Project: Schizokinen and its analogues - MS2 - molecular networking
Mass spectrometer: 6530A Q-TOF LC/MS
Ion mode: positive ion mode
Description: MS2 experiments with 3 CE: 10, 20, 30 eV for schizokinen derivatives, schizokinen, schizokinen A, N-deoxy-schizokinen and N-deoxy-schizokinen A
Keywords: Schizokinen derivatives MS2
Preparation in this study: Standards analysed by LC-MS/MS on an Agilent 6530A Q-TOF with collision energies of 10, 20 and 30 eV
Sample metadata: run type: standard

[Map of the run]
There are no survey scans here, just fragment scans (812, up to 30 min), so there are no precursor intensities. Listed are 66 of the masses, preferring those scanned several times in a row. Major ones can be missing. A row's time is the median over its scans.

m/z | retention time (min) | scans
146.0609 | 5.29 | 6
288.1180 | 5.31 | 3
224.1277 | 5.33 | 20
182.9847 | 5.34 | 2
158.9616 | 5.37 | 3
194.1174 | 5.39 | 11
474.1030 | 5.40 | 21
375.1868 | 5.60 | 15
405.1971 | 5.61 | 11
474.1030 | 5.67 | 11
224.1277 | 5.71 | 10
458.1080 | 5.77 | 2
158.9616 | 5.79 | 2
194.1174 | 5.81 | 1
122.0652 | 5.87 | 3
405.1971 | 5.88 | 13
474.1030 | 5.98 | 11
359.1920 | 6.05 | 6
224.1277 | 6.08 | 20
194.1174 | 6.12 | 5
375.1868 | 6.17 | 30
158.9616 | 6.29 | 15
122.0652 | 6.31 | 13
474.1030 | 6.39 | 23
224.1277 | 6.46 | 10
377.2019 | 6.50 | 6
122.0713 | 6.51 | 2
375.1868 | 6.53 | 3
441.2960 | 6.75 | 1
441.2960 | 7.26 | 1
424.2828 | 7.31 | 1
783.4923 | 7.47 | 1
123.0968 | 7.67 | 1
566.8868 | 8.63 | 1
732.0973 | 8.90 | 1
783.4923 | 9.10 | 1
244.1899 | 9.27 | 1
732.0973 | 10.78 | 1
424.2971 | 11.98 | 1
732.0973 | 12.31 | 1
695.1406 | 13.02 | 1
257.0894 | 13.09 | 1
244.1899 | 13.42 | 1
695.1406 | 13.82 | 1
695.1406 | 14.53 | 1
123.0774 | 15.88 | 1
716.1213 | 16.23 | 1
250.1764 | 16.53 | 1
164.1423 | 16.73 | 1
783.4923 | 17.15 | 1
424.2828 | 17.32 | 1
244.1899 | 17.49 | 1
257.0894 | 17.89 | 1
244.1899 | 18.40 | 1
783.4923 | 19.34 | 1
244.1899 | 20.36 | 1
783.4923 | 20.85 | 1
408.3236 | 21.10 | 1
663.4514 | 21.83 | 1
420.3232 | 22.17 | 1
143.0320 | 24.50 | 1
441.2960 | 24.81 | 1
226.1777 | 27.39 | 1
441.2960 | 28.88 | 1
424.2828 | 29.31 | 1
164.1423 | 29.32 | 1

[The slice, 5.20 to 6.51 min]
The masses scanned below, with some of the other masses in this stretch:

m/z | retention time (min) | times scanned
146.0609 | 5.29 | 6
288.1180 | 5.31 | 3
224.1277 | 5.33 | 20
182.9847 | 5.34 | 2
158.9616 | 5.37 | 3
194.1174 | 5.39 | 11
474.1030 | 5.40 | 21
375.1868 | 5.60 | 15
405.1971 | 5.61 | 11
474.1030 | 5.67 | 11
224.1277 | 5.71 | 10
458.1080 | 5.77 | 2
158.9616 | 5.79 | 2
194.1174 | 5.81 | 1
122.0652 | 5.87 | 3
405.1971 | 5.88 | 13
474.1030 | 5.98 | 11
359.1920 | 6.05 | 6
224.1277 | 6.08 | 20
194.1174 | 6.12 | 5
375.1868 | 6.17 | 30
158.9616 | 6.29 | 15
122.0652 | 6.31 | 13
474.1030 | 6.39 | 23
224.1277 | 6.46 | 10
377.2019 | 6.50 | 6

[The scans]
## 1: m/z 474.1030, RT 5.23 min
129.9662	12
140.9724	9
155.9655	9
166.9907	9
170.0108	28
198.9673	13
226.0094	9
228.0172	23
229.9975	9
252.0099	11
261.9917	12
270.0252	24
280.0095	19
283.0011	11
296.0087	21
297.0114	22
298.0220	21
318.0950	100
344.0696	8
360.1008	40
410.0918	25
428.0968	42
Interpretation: Likely metal adduct ion. This scan alone may not settle the call. Estimated probability 0.78.

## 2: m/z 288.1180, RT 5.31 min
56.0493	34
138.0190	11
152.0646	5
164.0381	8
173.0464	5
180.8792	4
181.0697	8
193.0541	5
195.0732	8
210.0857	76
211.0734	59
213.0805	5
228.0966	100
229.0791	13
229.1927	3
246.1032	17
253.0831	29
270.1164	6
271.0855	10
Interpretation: Precursor loses C2H4O2 to 228.0966. By mass alone: 56.0493 C3H6N+.

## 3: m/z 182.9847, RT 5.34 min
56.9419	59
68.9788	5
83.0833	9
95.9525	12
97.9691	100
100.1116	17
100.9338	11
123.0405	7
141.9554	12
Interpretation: Probably not a sample metabolite as such: iron adduct ion, FeC5H7N2O2+. Estimated probability 0.81.

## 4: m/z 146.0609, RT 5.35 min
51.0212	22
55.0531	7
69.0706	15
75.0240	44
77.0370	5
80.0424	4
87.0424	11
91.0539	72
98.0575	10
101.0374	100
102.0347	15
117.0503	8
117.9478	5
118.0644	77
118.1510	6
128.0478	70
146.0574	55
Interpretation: Precursor loses CH4S to 98.0575. By mass alone: 118.0644 C8H8N+, 91.0539 C7H7+. Possible markers: 91.0539 (benzyl or tropylium).

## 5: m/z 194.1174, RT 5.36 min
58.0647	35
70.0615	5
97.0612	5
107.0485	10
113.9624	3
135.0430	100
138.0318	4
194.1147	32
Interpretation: [M]+ of C11H16NO2; best candidate, uncertain: (4-carboxyphenyl)methyl-trimethylazanium, C[N+](C)(C)Cc1ccc(C(=O)O)cc1. Estimated probability 0.57.
Candidates for C11H16NO2 [M]+, with the chance of each:
(4-carboxyphenyl)methyl-trimethylazanium, C[N+](C)(C)Cc1ccc(C(=O)O)cc1 57%
(3-carboxyphenyl)methyl-trimethylazanium, C[N+](C)(C)Cc1cccc(C(=O)O)c1 6%
something else 37%
Peak assignments:
m/z 58.0647 C3H8N+ loss of C8H8O2
m/z 107.0485 C7H7O+ loss of C4H9NO
m/z 135.0430 C8H7O2+ loss of C3H9N
m/z 194.1147 C11H16NO2+ (precursor)

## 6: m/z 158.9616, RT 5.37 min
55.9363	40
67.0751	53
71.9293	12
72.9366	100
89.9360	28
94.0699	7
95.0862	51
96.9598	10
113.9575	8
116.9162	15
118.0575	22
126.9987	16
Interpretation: Likely salt cluster ion. This scan alone may not settle the call. Estimated probability 0.75.

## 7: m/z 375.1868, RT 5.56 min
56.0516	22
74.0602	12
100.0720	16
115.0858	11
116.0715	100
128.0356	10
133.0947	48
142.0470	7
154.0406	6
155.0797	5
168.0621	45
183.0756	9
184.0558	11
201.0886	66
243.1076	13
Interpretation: C15H27N4O7+; most likely C15H26N4O7 as [M+H]+. No structure assigned.

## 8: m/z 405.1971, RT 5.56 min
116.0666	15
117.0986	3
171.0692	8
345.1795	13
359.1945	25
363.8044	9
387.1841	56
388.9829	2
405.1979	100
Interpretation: Ion formula C16H29N4O8+; adduct and structure open. This scan alone may not settle the call.

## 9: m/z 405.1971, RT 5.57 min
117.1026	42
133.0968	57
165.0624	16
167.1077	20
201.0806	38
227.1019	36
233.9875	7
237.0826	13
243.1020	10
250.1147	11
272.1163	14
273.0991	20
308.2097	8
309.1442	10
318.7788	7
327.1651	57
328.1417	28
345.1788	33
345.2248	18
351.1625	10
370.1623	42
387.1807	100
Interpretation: Ion formula C16H29N4O8+; adduct and structure open. This scan alone may not settle the call.

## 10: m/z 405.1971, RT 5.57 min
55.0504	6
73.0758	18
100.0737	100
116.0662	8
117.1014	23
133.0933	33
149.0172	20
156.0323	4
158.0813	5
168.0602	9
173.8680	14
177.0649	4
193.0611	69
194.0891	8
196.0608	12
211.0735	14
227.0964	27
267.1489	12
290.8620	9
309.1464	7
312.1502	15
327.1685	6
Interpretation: [M+H]+ of C16H28N4O8; best candidate, uncertain: CC(=O)NCCCNC(=O)CC(O)(CC(=O)NCCCN(O)C(C)=O)C(=O)O. Estimated probability 0.66.
Candidates for C16H28N4O8 [M+H]+, with the chance of each:
CC(=O)NCCCNC(=O)CC(O)(CC(=O)NCCCN(O)C(C)=O)C(=O)O 66%
something else 34%
Peak assignments:
m/z 73.0758 C3H9N2+
m/z 117.1014 C5H13N2O+
m/z 158.0813 C7H12NO3+
m/z 168.0602 C3H10N3O5+
m/z 211.0735 C14H11O2+
m/z 227.0964 C5H15N4O6+ loss of C11H14O2

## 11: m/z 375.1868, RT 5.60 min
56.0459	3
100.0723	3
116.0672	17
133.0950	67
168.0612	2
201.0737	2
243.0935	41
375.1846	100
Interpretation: Ion formula C15H27N4O7+; adduct and structure open. This scan alone may not settle the call.

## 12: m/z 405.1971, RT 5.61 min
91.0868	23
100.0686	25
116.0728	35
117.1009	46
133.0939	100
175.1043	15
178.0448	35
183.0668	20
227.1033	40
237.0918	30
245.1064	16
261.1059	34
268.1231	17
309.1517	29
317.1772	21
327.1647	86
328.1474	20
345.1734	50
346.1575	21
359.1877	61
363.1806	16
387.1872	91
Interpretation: C16H29N4O8+; most likely C16H28N4O8 as [M+H]+. No structure assigned. Estimated probability 0.82.
Candidates for C16H28N4O8 [M+H]+, with the chance of each:
CC(=O)NCCCNC(=O)CC(O)(CC(=O)NCCCN(O)C(C)=O)C(=O)O 43%
O=C(O)CC1(CC(=O)O)CCCCCCNNNNC1(CC(=O)O)CC(=O)O 3%
something else 54%
Peak assignments:
m/z 91.0868 C3H11N2O+
m/z 117.1009 C5H13N2O+
m/z 178.0448 C4H8N3O5+
m/z 183.0668 C12H9NO+•
m/z 227.1033 C13H13N3O+•
m/z 261.1059 C10H17N2O6+ loss of C6H12N2O2
m/z 327.1647 C14H23N4O5+ loss of C2H6O3
m/z 328.1474 C14H22N3O6+ loss of C2H7NO2
m/z 346.1575 C14H24N3O7+ loss of C2H5NO
m/z 387.1872 C16H27N4O7+ loss of H2O

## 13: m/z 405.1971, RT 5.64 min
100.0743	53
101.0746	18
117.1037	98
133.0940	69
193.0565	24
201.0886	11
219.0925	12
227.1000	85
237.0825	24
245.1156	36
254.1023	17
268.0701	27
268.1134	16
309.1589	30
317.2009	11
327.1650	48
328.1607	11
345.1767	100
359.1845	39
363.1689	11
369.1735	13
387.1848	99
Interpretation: C16H29N4O8+; most likely C16H28N4O8 as [M+H]+. No structure assigned.

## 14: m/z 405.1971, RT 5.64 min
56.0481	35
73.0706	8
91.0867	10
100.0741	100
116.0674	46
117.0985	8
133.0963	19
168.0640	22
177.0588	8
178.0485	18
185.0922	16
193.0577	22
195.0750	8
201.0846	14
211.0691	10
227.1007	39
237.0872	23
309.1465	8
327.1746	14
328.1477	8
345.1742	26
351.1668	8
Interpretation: C16H29N4O8+; most likely C16H28N4O8 as [M+H]+. No structure assigned. This scan alone may not settle the call. Estimated probability 0.76.
Candidates for C16H28N4O8 [M+H]+, with the chance of each:
CC(=O)NCCCNC(=O)CC(O)(CC(=O)NCCCN(O)C(C)=O)C(=O)O 35%
O=C(O)CC1(CC(=O)O)CCCCCCNNNNC1(CC(=O)O)CC(=O)O 3%
something else 62%
Peak assignments:
m/z 91.0867 C3H11N2O+
m/z 133.0963 C5H13N2O2+
m/z 168.0640 C8H10NO3+
m/z 178.0485 C9H8NO3+
m/z 195.0750 C9H11N2O3+
m/z 227.1007 C10H15N2O4+ loss of C6H14N2O4
m/z 327.1746 C12H27N2O8+ loss of C4H2N2
m/z 328.1477 C14H22N3O6+ loss of C2H7NO2
m/z 345.1742 C14H25N4O6+ loss of C2H4O2

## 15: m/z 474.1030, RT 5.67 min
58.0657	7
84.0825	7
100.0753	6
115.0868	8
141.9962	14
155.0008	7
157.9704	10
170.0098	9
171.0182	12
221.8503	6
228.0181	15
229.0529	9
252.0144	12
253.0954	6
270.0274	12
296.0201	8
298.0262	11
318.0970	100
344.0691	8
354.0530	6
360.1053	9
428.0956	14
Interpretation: Likely metal adduct ion. This scan alone may not settle the call. Estimated probability 0.78.

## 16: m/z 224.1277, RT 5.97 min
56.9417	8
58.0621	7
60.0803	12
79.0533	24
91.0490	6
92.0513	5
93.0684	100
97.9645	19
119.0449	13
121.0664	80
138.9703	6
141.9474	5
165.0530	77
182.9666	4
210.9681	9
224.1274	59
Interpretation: Ion formula C12H18NO3+; adduct and structure open. This scan alone may not settle the call. Much of the strong signal is not assigned to this ion.

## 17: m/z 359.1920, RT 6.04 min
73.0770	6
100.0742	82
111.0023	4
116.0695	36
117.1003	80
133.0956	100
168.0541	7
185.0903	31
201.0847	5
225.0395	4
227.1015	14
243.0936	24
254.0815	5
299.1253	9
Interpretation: By mass alone: 168.0541 C10H6N3+, 116.0695 C5H10NO2+.

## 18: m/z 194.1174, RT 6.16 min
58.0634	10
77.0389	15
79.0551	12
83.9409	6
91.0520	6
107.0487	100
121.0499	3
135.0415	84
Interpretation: Ion formula C11H16NO2+; adduct and structure open. This scan alone may not settle the call. Estimated probability 0.97.
Peak assignments:
m/z 77.0389 C6H5+ loss of C5H11NO2
m/z 107.0487 C7H7O+ loss of C4H9NO

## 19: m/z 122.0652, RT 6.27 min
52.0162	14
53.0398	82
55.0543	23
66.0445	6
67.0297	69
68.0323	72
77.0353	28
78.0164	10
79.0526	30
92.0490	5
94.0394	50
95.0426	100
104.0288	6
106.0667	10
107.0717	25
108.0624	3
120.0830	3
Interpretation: Precursor loses 3 H2O to 68.0323.

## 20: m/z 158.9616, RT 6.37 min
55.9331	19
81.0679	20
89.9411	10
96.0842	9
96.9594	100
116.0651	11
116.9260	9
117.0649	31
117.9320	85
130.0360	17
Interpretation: Likely salt cluster ion. This scan alone may not settle the call. Estimated probability 0.77.

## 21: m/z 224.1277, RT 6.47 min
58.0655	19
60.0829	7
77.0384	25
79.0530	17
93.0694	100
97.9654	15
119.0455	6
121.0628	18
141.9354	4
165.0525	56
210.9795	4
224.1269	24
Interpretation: Best ion formula, uncertain: C12H18NO3+. The call may need more than this one scan. Estimated probability 0.84.
Peak assignments:
m/z 58.0655 C3H8N+ loss of C9H10O3
m/z 77.0384 C6H5+ loss of C6H13NO3
m/z 79.0530 C6H7+ loss of C6H11NO3
m/z 93.0694 C7H9+ loss of C5H9NO3
m/z 224.1269 C12H18NO3+ (precursor)

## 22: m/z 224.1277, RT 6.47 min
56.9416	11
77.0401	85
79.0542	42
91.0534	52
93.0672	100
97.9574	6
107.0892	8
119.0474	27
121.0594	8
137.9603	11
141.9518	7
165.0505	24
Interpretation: Ion formula C12H18NO3+; adduct and structure open. This scan alone may not settle the call.

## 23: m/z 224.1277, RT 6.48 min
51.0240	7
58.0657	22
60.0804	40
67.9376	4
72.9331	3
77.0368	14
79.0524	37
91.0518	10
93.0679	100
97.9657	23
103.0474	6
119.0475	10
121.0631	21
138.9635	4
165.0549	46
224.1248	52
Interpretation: Precursor loses C3H9N to 165.0549. By mass alone: 60.0804 C3H10N+.

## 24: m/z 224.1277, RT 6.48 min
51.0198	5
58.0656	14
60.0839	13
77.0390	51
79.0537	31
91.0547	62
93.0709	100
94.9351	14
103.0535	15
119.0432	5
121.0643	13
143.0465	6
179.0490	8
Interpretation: Ion formula C12H18NO3+; adduct and structure open. This scan alone may not settle the call. Estimated probability 0.98.
Candidates for C12H18NO3 [M]+, with the chance of each:
tyrosine betaine, C[N+](C)(C)C(Cc1ccc(O)cc1)C(=O)O 9%
C[N+](C)(C)CC(OC(=O)O)c1ccccc1 (in silico) 4%
something else 87%
Peak assignments:
m/z 58.0656 C3H8N+ loss of C9H10O3
m/z 77.0390 C6H5+ loss of C6H13NO3
m/z 79.0537 C6H7+ loss of C6H11NO3
m/z 91.0547 C7H7+ loss of C5H11NO3
m/z 103.0535 C8H7+ loss of C4H11NO3
m/z 121.0643 C8H9O+ loss of C4H9NO2

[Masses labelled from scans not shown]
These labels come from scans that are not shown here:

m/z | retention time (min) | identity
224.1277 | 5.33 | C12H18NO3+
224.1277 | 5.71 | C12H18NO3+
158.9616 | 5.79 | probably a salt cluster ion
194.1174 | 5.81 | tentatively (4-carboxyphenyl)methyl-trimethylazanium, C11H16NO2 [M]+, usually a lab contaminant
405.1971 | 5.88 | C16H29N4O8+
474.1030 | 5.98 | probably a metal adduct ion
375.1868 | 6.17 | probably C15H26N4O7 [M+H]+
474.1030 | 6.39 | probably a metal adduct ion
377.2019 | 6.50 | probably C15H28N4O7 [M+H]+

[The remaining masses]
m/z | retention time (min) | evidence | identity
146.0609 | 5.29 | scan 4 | no label
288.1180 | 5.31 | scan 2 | no label
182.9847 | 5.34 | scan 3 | probably an iron adduct ion
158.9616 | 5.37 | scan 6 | probably a salt cluster ion
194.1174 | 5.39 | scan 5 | tentatively (4-carboxyphenyl)methyl-trimethylazanium, C11H16NO2 [M]+, usually a lab contaminant
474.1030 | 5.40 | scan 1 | probably a metal adduct ion
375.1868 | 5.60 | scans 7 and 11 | probably C15H26N4O7 [M+H]+
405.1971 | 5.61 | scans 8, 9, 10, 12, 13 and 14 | tentatively CC(=O)NCCCNC(=O)CC(O)(CC(=O)NCCCN(O)C(C)=O)C(=O)O, C16H28N4O8 [M+H]+
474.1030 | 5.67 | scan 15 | probably a metal adduct ion
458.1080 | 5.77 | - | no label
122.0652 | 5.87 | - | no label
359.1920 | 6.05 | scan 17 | no label
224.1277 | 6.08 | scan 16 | probably C12H18NO3+ (the spectrum may be mixed)
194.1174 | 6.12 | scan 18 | probably C11H16NO2+
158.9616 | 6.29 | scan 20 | probably a salt cluster ion
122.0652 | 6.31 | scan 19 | no label
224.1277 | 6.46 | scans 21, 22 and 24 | tentatively C12H18NO3+